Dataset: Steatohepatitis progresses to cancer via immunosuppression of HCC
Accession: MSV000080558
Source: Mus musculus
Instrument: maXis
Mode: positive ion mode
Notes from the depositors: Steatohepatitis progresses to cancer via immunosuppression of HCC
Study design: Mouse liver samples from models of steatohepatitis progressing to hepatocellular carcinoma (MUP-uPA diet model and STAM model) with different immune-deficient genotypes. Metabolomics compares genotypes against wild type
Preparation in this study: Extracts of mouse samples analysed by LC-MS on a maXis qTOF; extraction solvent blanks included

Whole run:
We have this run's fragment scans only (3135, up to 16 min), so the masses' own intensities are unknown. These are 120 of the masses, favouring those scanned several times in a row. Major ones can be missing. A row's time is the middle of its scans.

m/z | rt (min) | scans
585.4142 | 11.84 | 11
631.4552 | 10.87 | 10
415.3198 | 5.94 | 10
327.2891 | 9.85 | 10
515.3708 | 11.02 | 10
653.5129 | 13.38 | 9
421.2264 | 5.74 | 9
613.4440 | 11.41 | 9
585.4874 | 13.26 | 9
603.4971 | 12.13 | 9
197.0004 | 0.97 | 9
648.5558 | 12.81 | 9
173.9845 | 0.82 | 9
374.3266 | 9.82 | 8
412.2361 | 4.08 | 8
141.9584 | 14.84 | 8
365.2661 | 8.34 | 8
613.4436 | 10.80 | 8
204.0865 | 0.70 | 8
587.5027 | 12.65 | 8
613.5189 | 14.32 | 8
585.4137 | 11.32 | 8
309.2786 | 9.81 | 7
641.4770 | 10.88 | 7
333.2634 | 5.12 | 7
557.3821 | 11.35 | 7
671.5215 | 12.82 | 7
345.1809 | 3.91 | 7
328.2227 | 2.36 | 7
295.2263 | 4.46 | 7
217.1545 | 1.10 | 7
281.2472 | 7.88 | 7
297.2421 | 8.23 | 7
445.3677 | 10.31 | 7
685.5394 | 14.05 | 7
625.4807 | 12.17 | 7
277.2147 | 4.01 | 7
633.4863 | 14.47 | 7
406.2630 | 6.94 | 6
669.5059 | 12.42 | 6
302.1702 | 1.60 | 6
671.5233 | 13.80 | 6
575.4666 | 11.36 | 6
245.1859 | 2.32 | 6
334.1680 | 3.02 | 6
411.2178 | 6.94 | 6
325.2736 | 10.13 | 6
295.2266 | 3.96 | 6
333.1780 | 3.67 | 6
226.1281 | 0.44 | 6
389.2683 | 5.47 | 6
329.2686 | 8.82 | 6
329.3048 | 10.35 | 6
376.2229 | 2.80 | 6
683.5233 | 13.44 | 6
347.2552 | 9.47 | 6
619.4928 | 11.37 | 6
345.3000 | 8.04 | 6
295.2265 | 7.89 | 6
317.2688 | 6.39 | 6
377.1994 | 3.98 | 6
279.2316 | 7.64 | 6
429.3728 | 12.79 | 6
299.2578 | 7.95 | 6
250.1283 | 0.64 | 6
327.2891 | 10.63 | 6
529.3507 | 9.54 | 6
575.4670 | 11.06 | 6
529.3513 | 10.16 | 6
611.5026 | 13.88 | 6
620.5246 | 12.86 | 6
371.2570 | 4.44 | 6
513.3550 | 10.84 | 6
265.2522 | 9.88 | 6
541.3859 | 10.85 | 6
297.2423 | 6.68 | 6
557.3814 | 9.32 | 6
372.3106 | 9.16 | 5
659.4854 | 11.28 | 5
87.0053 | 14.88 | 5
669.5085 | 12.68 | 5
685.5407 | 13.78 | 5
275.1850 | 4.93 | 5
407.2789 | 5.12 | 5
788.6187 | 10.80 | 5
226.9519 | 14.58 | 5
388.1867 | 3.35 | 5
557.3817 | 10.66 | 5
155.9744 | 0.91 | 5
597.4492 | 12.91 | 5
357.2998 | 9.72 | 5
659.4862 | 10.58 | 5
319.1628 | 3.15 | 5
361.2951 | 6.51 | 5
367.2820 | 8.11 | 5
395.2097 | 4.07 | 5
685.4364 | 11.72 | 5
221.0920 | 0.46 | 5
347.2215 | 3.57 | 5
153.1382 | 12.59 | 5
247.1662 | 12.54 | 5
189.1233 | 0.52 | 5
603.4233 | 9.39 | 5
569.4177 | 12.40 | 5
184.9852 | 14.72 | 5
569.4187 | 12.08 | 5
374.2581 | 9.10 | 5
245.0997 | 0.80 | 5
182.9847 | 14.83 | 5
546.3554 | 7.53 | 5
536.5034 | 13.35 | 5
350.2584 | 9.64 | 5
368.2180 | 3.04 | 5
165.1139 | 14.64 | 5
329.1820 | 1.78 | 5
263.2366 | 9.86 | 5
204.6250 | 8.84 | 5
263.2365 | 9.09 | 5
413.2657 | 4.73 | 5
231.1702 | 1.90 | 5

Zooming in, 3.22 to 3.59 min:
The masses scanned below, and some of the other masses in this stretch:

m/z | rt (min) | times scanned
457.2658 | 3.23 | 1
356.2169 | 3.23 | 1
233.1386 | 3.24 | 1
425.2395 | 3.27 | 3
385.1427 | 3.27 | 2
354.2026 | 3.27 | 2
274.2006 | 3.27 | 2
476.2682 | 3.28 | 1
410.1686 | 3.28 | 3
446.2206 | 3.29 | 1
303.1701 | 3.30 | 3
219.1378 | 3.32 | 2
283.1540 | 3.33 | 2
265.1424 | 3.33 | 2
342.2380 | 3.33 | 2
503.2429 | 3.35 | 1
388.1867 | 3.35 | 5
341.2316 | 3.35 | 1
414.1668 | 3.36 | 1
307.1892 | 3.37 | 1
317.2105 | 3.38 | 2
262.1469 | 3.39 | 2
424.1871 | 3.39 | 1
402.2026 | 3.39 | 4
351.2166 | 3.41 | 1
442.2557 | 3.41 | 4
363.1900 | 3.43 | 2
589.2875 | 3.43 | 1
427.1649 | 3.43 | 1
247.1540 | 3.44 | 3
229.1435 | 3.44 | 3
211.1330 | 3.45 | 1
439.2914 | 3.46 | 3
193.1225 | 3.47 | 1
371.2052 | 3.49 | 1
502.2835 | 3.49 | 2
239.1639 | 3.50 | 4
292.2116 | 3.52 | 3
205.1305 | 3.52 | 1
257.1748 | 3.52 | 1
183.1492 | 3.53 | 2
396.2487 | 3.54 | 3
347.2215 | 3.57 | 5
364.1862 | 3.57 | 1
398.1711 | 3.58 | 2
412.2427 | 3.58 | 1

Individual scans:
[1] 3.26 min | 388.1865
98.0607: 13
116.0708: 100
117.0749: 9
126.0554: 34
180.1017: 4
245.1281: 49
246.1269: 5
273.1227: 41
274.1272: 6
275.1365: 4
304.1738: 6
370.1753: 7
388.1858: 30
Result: Likely formula C20H25N3O5 ([M+H]+, ion C20H26N3O5+). Likely class: Carboxylic acids and derivatives.
Peaks: 98.0607 C5H8NO+; 116.0708 C5H10NO2+; 126.0554 C6H8NO2+; 245.1281 C14H17N2O2+; 246.1269 C18H16N+; 273.1227 C15H17N2O3+; 370.1753 C20H24N3O4+ loss of H2O; 388.1858 C20H26N3O5+ (precursor)
Structure candidates for C20H25N3O5 [M+H]+, most likely first: O=CN1CCCC1C(=O)NC(Cc1ccccc1)C(=O)N1CCCC1C(=O)O (in silico): 0.20; something else: 0.80

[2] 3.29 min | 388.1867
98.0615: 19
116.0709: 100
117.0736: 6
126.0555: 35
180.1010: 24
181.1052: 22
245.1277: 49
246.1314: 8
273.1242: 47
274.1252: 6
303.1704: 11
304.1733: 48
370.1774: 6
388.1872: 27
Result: Likely formula C20H25N3O5 ([M+H]+, ion C20H26N3O5+).
Peaks: 116.0709 C5H10NO2+; 126.0555 C6H8NO2+; 245.1277 C14H17N2O2+; 273.1242 C15H17N2O3+; 303.1704 C17H23N2O3+ loss of C3H3NO2; 370.1774 C20H24N3O4+ loss of H2O; 388.1872 C20H26N3O5+ (precursor)
Structure candidates for C20H25N3O5 [M+H]+, most likely first: O=CN1CCCC1C(=O)NC(Cc1ccccc1)C(=O)N1CCCC1C(=O)O (in silico): 0.20; something else: 0.80

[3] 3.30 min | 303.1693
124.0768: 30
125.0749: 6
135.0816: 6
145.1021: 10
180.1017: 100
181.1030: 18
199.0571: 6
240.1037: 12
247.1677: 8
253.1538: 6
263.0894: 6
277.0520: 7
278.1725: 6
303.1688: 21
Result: Likely formula C17H22N2O3 ([M+H]+, ion C17H23N2O3+). This scan alone may not settle the call.
Peaks: 124.0768 C7H10NO+; 145.1021 C11H13+; 180.1017 C10H14NO2+; 253.1538 C13H21N2O3+ loss of C4H2; 303.1688 C17H23N2O3+ (precursor)

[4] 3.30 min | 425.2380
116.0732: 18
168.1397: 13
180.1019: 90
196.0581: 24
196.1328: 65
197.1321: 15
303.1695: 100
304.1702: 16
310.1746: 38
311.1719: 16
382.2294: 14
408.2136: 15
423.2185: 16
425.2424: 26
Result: Ion formula probably C20H33N4O6+. This scan alone may not settle the call.
Peaks: 180.1019 C10H14NO2+; 196.1328 C11H18NO2+; 197.1321 C15H17+; 303.1695 C17H23N2O3+; 310.1746 C15H24N3O4+; 311.1719 C14H23N4O4+; 408.2136 C20H30N3O6+ loss of NH3; 425.2424 C20H33N4O6+ (precursor)

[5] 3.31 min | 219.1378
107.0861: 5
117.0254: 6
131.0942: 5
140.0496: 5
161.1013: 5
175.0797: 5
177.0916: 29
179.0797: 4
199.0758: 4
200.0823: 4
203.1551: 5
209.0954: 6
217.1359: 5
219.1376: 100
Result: Ion formula probably C14H19O2+.

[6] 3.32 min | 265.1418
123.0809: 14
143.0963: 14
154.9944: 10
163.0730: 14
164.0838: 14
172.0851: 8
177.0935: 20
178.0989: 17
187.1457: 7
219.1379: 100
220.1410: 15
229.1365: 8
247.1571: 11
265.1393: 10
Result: Composition C15H21O4+; not identified further. This scan alone may not settle the call.
Peaks: 123.0809 C8H11O+; 164.0838 C10H12O2+•; 178.0989 C11H14O2+•; 219.1379 C14H19O2+ loss of CH2O2

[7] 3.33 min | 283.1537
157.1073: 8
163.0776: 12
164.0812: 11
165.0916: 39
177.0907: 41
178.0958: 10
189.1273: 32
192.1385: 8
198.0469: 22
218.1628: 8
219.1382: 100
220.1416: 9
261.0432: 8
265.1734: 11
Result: Likely formula C15H22O5 ([M+H]+, ion C15H23O5+).
Peaks: 165.0916 C10H13O2+; 177.0907 C11H13O2+; 189.1273 C13H17O+ loss of C2H6O4; 219.1382 C14H19O2+ loss of CH2O2 + H2O

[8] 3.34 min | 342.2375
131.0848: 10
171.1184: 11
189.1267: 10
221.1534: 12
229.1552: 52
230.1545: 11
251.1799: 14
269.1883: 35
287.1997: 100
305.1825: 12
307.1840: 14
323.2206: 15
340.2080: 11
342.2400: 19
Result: [M+H]+ of C17H31N3O4; a weak lead is diprotin A, CCC(C)C(N)C(=O)N1CCCC1C(=O)NC(C(=O)O)C(C)CC or something close to it. This scan alone may not settle the call.
Peaks: 131.0848 C10H11+; 221.1534 C14H21O2+; 229.1552 C11H21N2O3+; 230.1545 C15H20NO+; 269.1883 C17H23N3+•; 287.1997 C17H25N3O+•; 323.2206 C17H29N3O3+•; 342.2400 C17H32N3O4+ (precursor)
Structure candidates for C17H31N3O4 [M+H]+, most likely first: diprotin A, CCC(C)C(N)C(=O)N1CCCC1C(=O)NC(C(=O)O)C(C)CC: 0.31; Leu-Pro-Ile, CCC(C)C(NC(=O)C1CCCN1C(=O)C(N)CC(C)C)C(=O)O: 0.04; Ile-Pro-Leu, CCC(C)C(N)C(=O)N1CCCC1C(=O)NC(CC(C)C)C(=O)O: 0.03; something else: 0.62

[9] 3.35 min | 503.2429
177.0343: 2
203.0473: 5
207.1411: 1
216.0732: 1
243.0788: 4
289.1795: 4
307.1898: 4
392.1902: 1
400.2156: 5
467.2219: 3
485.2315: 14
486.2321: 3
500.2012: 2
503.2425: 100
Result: Precursor loses H2O to 485.2315, 2 H2O to 467.2219.

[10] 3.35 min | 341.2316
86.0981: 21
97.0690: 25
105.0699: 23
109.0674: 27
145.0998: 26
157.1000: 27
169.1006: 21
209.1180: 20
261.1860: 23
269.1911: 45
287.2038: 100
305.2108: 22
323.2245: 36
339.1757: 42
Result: Precursor loses 2 H2O to 305.2108. By mass alone: 105.0699 C8H9+.

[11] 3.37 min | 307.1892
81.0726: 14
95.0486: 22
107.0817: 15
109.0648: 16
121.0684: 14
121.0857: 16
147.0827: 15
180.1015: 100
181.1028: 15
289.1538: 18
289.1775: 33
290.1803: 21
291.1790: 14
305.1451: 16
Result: By mass alone: 121.0857 C5H13O3+, 107.0817 C3H11N2O2+.

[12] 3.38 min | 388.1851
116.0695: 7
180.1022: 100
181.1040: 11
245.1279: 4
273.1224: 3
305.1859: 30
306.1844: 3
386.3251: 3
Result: Likely formula C20H25N3O5 ([M+H]+, ion C20H26N3O5+). Likely class: Carboxylic acids and derivatives. This scan alone may not settle the call.
Peaks: 180.1022 C10H14NO2+; 245.1279 C14H17N2O2+; 305.1859 C17H25N2O3+ loss of C3HNO2
Structure candidates for C20H25N3O5 [M+H]+, most likely first: O=CN1CCCC1C(=O)NC(Cc1ccccc1)C(=O)N1CCCC1C(=O)O (in silico): 0.16; something else: 0.84

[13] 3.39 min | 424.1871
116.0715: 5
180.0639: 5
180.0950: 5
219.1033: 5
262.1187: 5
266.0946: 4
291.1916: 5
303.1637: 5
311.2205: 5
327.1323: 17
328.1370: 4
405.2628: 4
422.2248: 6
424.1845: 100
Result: By mass alone: 116.0715 C5H10NO2+.

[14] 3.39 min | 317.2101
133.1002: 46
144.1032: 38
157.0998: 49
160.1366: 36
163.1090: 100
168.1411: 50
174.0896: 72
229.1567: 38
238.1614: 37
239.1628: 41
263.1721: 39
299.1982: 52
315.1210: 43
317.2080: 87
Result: Precursor loses C6H6 to 239.1628.

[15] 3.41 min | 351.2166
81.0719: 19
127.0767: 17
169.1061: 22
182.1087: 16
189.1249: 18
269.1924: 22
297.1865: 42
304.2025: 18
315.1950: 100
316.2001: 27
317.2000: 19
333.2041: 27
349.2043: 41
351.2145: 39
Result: Composition C20H31O5+; not identified further.

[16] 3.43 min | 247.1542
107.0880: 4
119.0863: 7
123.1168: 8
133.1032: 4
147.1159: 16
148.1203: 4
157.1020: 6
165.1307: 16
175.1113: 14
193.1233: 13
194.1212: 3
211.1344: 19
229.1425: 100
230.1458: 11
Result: Composition C12H23O5+; not identified further. This ion alone may not settle the call.
Peaks: 119.0863 C9H11+; 123.1168 C9H15+; 157.1020 C12H13+; 175.1113 C12H15O+; 193.1233 C12H17O2+ loss of 3 H2O; 229.1425 C12H21O4+ loss of H2O

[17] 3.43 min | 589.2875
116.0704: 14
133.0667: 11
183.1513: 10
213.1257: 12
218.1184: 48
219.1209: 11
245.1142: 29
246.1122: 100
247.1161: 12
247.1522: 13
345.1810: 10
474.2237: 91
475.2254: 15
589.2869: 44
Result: Likely formula C29H40N4O9 ([M+H]+, ion C29H41N4O9+).
Peaks: 116.0704 C5H10NO2+; 213.1257 C13H15N3+•; 218.1184 C13H16NO2+; 245.1142 C10H17N2O5+; 246.1122 C14H16NO3+; 345.1810 C19H25N2O4+; 474.2237 C24H32N3O7+; 589.2869 C29H41N4O9+ (precursor)

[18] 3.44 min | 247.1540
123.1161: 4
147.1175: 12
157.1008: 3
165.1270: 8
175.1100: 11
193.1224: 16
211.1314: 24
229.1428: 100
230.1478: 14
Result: Likely formula C12H22O5 ([M+H]+, ion C12H23O5+).
Peaks: 147.1175 C11H15+; 165.1270 C11H17O+; 193.1224 C12H17O2+ loss of 3 H2O; 229.1428 C12H21O4+ loss of H2O

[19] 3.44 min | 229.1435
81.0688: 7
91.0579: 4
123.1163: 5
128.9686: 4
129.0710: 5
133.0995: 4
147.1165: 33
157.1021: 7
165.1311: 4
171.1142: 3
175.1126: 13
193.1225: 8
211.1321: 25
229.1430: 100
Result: Composition C12H21O4+; not identified further.
Peaks: 123.1163 C9H15+; 147.1165 C11H15+; 157.1021 C12H13+; 175.1126 C12H15O+ loss of 3 H2O; 193.1225 C12H17O2+ loss of 2 H2O; 211.1321 C12H19O3+ loss of H2O; 229.1430 C12H21O4+ (precursor)

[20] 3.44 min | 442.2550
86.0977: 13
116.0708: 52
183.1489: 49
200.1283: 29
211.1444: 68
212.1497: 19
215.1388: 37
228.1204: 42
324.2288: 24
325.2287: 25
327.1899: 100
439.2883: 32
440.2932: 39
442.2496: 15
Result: [M+H]+ of C21H35N3O7; a weak lead is COC(=O)CCC(=O)NC(CC(C)C)C(=O)NC(C(=O)N1CCCC1C(=O)O)C(C)C or something close to it. Likely class: Carboxylic acids and derivatives.
Peaks: 116.0708 C5H10NO2+; 183.1489 C10H19N2O+; 200.1283 C10H18NO3+; 211.1444 C11H19N2O2+; 215.1388 C10H19N2O3+; 228.1204 C6H18N3O6+; 324.2288 C17H30N3O3+; 327.1899 C16H27N2O5+
Structure candidates for C21H35N3O7 [M+H]+, most likely first: COC(=O)CCC(=O)NC(CC(C)C)C(=O)NC(C(=O)N1CCCC1C(=O)O)C(C)C: 0.11; CC(C)CC(NC(=O)CCCC(=O)O)C(=O)NC(C(=O)N1CCCC1C(=O)O)C(C)C (in silico): 0.03; something else: 0.86

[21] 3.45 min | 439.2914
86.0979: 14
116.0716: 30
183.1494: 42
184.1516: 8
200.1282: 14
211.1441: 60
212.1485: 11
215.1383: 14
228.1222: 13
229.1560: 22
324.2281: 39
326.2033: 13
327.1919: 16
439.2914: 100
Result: Likely formula C22H38N4O5 ([M+H]+, ion C22H39N4O5+). Likely class: Polypeptides.
Peaks: 116.0716 C5H10NO2+; 183.1494 C10H19N2O+; 200.1282 C10H18NO3+; 211.1441 C11H19N2O2+; 215.1383 C10H19N2O3+; 229.1560 C11H21N2O3+; 324.2281 C17H30N3O3+; 327.1919 C16H27N2O5+; 439.2914 C22H39N4O5+ (precursor)

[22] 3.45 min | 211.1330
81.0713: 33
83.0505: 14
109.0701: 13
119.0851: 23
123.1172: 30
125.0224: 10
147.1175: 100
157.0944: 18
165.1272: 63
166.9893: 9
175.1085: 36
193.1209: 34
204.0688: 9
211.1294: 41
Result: Comes out with scan 18, and together they fit one molecule, C12H22O5, as [M+H]+ there and [M+H-2H2O]+ here. That would make the ion C12H19O3+.
Peaks: 119.0851 C9H11+ loss of C3H8O3; 123.1172 C9H15+ loss of C3H4O3; 125.0224 C6H5O3+ loss of C6H14; 147.1175 C11H15+ loss of CH2O2 + H2O; 165.1272 C11H17O+ loss of CH2O2

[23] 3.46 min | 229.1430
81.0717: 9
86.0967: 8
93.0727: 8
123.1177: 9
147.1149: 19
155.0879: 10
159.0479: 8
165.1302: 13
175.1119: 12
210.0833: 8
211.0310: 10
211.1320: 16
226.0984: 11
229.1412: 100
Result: Precursor loses H2O to 211.1320, 3 H2O to 175.1119. By mass alone: 123.1177 C9H15+, 86.0967 C5H12N+.

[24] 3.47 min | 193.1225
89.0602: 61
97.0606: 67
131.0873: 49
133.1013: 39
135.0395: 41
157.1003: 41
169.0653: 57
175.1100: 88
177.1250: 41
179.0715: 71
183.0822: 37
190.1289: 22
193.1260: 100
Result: Precursor loses C2H4O2 to 133.1013. By mass alone: 133.1013 C10H13+, 89.0602 C4H9O2+. Commonly read as 89.0602 (polyethylene glycol unit), though other structures fit.

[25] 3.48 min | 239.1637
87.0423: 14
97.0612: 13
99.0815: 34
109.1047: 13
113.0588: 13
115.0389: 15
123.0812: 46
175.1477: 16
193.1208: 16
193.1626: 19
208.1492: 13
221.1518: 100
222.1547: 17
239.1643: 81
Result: Composition C14H23O3+; not identified further.

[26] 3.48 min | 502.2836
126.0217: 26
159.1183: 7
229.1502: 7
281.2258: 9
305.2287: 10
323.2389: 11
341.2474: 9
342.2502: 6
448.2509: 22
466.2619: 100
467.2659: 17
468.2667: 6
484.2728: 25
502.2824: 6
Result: Likely formula C25H43NO7S ([M+H]+, ion C25H44NO7S+). Likely class: Steroids and steroid derivatives.
Peaks: 126.0217 C2H8NO3S+; 305.2287 C20H33S+; 341.2474 C23H33O2+; 448.2509 C25H38NO4S+ loss of 3 H2O; 466.2619 C25H40NO5S+ loss of 2 H2O; 484.2728 C25H42NO6S+ loss of H2O; 502.2824 C25H44NO7S+ (precursor)
Structure candidates for C25H43NO7S [M+H]+, most likely first: CC(CC(=O)NCCS(=O)(=O)O)C1CCC2C3C(O)C(O)C4CC(O)CCC4(C)C3CCC12C (in silico): 0.14; CC(CC(=O)NCCS(=O)(=O)O)C1CCC2C3C(O)CC4CC(O)CCC4(C)C3CC(O)C12C: 0.06; something else: 0.80

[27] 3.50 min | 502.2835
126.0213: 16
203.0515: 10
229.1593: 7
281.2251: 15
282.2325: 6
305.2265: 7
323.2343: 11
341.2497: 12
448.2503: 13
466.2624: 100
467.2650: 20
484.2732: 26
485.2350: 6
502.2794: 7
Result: Likely formula C25H43NO7S ([M+H]+, ion C25H44NO7S+).
Peaks: 126.0213 C2H8NO3S+; 203.0515 C12H11OS+; 229.1593 C16H21O+; 305.2265 C23H29+; 341.2497 C20H37O2S+; 448.2503 C25H38NO4S+ loss of 3 H2O; 466.2624 C25H40NO5S+ loss of 2 H2O; 484.2732 C25H42NO6S+ loss of H2O; 502.2794 C25H44NO7S+ (precursor)
Structure candidates for C25H43NO7S [M+H]+, most likely first: CC(CC(=O)NCCS(=O)(=O)O)C1CCC2C3C(O)C(O)C4CC(O)CCC4(C)C3CCC12C (in silico): 0.14; CC(CC(=O)NCCS(=O)(=O)O)C1CCC2C3C(O)CC4CC(O)CCC4(C)C3CC(O)C12C: 0.06; something else: 0.80

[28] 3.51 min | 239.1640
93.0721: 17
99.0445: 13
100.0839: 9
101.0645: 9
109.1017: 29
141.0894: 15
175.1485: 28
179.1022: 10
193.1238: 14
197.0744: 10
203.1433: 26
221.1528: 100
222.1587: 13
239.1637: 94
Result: Composition C14H23O3+; not identified further.
Peaks: 99.0445 C5H7O2+; 109.1017 C8H13+; 175.1485 C13H19+ loss of CH2O2 + H2O; 203.1433 C14H19O+ loss of 2 H2O; 221.1528 C14H21O2+ loss of H2O; 239.1637 C14H23O3+ (precursor)

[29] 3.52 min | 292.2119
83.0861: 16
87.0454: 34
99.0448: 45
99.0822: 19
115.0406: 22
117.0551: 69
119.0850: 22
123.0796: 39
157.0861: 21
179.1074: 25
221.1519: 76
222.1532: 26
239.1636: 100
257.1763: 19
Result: Composition C14H30NO5+; not identified further.
Peaks: 83.0861 C6H11+; 99.0448 C5H7O2+; 117.0551 C5H9O3+; 119.0850 C9H11+; 123.0796 C8H11O+; 157.0861 C8H13O3+; 179.1074 C11H15O2+; 239.1636 C14H23O3+ loss of 2 H2O + NH3; 257.1763 C14H25O4+ loss of H2O + NH3

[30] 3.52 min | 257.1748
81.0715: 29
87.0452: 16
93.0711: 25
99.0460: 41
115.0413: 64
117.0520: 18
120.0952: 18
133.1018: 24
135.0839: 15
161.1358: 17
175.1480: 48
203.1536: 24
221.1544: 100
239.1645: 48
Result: Likely formula C14H24O4 ([M+H]+, ion C14H25O4+). Much of the strong signal is not assigned to this ion.

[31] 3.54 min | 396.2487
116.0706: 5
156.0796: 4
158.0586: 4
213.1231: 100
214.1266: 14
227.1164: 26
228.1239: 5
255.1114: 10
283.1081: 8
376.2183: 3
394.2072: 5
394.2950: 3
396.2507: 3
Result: Likely formula C20H33N3O5 ([M+H]+, ion C20H34N3O5+). Likely class: Polypeptides.
Peaks: 116.0706 C5H10NO2+; 213.1231 C10H17N2O3+; 227.1164 C11H17NO4+•; 228.1239 C11H18NO4+; 396.2507 C20H34N3O5+ (precursor)
Structure candidates for C20H33N3O5 [M+H]+, most likely first: CCCC(=O)NC(C(=O)N1CCCC1C(=O)N1CCCC1C(=O)O)C(C)CC (in silico): 0.16; something else: 0.84

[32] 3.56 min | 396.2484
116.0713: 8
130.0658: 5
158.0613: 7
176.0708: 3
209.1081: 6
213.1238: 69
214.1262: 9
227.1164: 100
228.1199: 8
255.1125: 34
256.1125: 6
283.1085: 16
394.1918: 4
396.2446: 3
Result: Likely formula C20H33N3O5 ([M+H]+, ion C20H34N3O5+). Likely class: Polypeptides.
Peaks: 116.0713 C5H10NO2+; 130.0658 C9H8N+; 209.1081 C14H13N2+; 213.1238 C10H17N2O3+; 227.1164 C11H17NO4+•
Structure candidates for C20H33N3O5 [M+H]+, most likely first: CCCC(=O)NC(C(=O)N1CCCC1C(=O)N1CCCC1C(=O)O)C(C)CC (in silico): 0.16; something else: 0.84

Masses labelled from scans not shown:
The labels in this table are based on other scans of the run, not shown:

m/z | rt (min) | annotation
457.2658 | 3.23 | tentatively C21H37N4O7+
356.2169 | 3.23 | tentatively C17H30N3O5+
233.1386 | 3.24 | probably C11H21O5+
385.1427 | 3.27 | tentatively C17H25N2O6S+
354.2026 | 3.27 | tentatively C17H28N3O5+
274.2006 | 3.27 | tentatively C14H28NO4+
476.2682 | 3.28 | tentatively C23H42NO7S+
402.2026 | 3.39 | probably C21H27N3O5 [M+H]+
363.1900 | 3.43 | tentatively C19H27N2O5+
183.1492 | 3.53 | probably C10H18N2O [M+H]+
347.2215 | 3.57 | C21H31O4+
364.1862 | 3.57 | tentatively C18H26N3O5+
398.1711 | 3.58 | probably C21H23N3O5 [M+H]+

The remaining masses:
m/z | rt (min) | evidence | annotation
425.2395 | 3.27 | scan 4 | tentatively C20H33N4O6+
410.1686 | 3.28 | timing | probably [M+Na]+ of the molecule that gives 388.1867 (C20H25N3O5)
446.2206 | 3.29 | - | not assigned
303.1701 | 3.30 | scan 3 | probably C17H22N2O3 [M+H]+
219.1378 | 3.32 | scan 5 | tentatively C14H19O2+
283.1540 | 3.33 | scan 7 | probably C15H22O5 [M+H]+
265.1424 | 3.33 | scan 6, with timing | probably [M+H-H2O]+ of the molecule that gives 283.1540 (C15H22O5)
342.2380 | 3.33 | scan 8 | tentatively diprotin A or an isomer, C17H31N3O4 [M+H]+
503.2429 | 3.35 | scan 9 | not assigned
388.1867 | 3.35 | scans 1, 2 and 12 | probably C20H25N3O5 [M+H]+
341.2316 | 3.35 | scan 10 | not assigned
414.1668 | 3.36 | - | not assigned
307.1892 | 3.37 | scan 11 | not assigned
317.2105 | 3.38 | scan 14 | not assigned
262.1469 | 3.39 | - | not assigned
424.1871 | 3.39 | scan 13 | not assigned
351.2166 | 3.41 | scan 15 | probably C20H31O5+
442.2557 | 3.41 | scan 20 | tentatively COC(=O)CCC(=O)NC(CC(C)C)C(=O)NC(C(=O)N1CCCC1C(=O)O)C(C)C or an isomer, C21H35N3O7 [M+H]+
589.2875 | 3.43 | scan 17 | probably C29H40N4O9 [M+H]+
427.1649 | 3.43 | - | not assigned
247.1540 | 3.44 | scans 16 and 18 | probably C12H22O5 [M+H]+
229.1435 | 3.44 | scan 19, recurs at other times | C12H21O4+ (perhaps background, or a peak's tail)
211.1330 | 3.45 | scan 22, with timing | probably [M+H-2H2O]+ of the molecule that gives 247.1540 (C12H22O5)
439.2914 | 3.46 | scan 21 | probably C22H38N4O5 [M+H]+
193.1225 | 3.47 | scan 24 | not assigned
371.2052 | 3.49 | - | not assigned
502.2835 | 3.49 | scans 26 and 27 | probably C25H43NO7S [M+H]+
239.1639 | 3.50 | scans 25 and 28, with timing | probably [M+H-H2O]+ of the molecule that gives 257.1748 (C14H24O4)
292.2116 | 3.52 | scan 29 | C14H30NO5+
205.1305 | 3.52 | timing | probably [M+Na]+ of the molecule that gives 183.1492 (C10H18N2O)
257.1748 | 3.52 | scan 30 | probably C14H24O4 [M+H]+ (the spectrum may be mixed)
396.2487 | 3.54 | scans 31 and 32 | probably C20H33N3O5 [M+H]+
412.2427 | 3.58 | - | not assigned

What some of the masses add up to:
- At 3.33 min, 2 masses probably come from one molecule, C15H22O5: 283.1540 [M+H]+ and 265.1424 [M+H-H2O]+.
- At 3.35 min, 2 masses probably come from one molecule, C20H25N3O5: 388.1867 [M+H]+ and 410.1686 [M+Na]+.
- At 3.44 min, 2 masses probably come from one molecule, C12H22O5: 247.1540 [M+H]+ and 211.1330 [M+H-2H2O]+.
- At 3.52 min, 2 masses probably come from one molecule, C14H24O4: 257.1748 [M+H]+ and 239.1639 [M+H-H2O]+.
- At 3.53 min, 2 masses probably come from one molecule, C10H18N2O: 183.1492 [M+H]+ and 205.1305 [M+Na]+.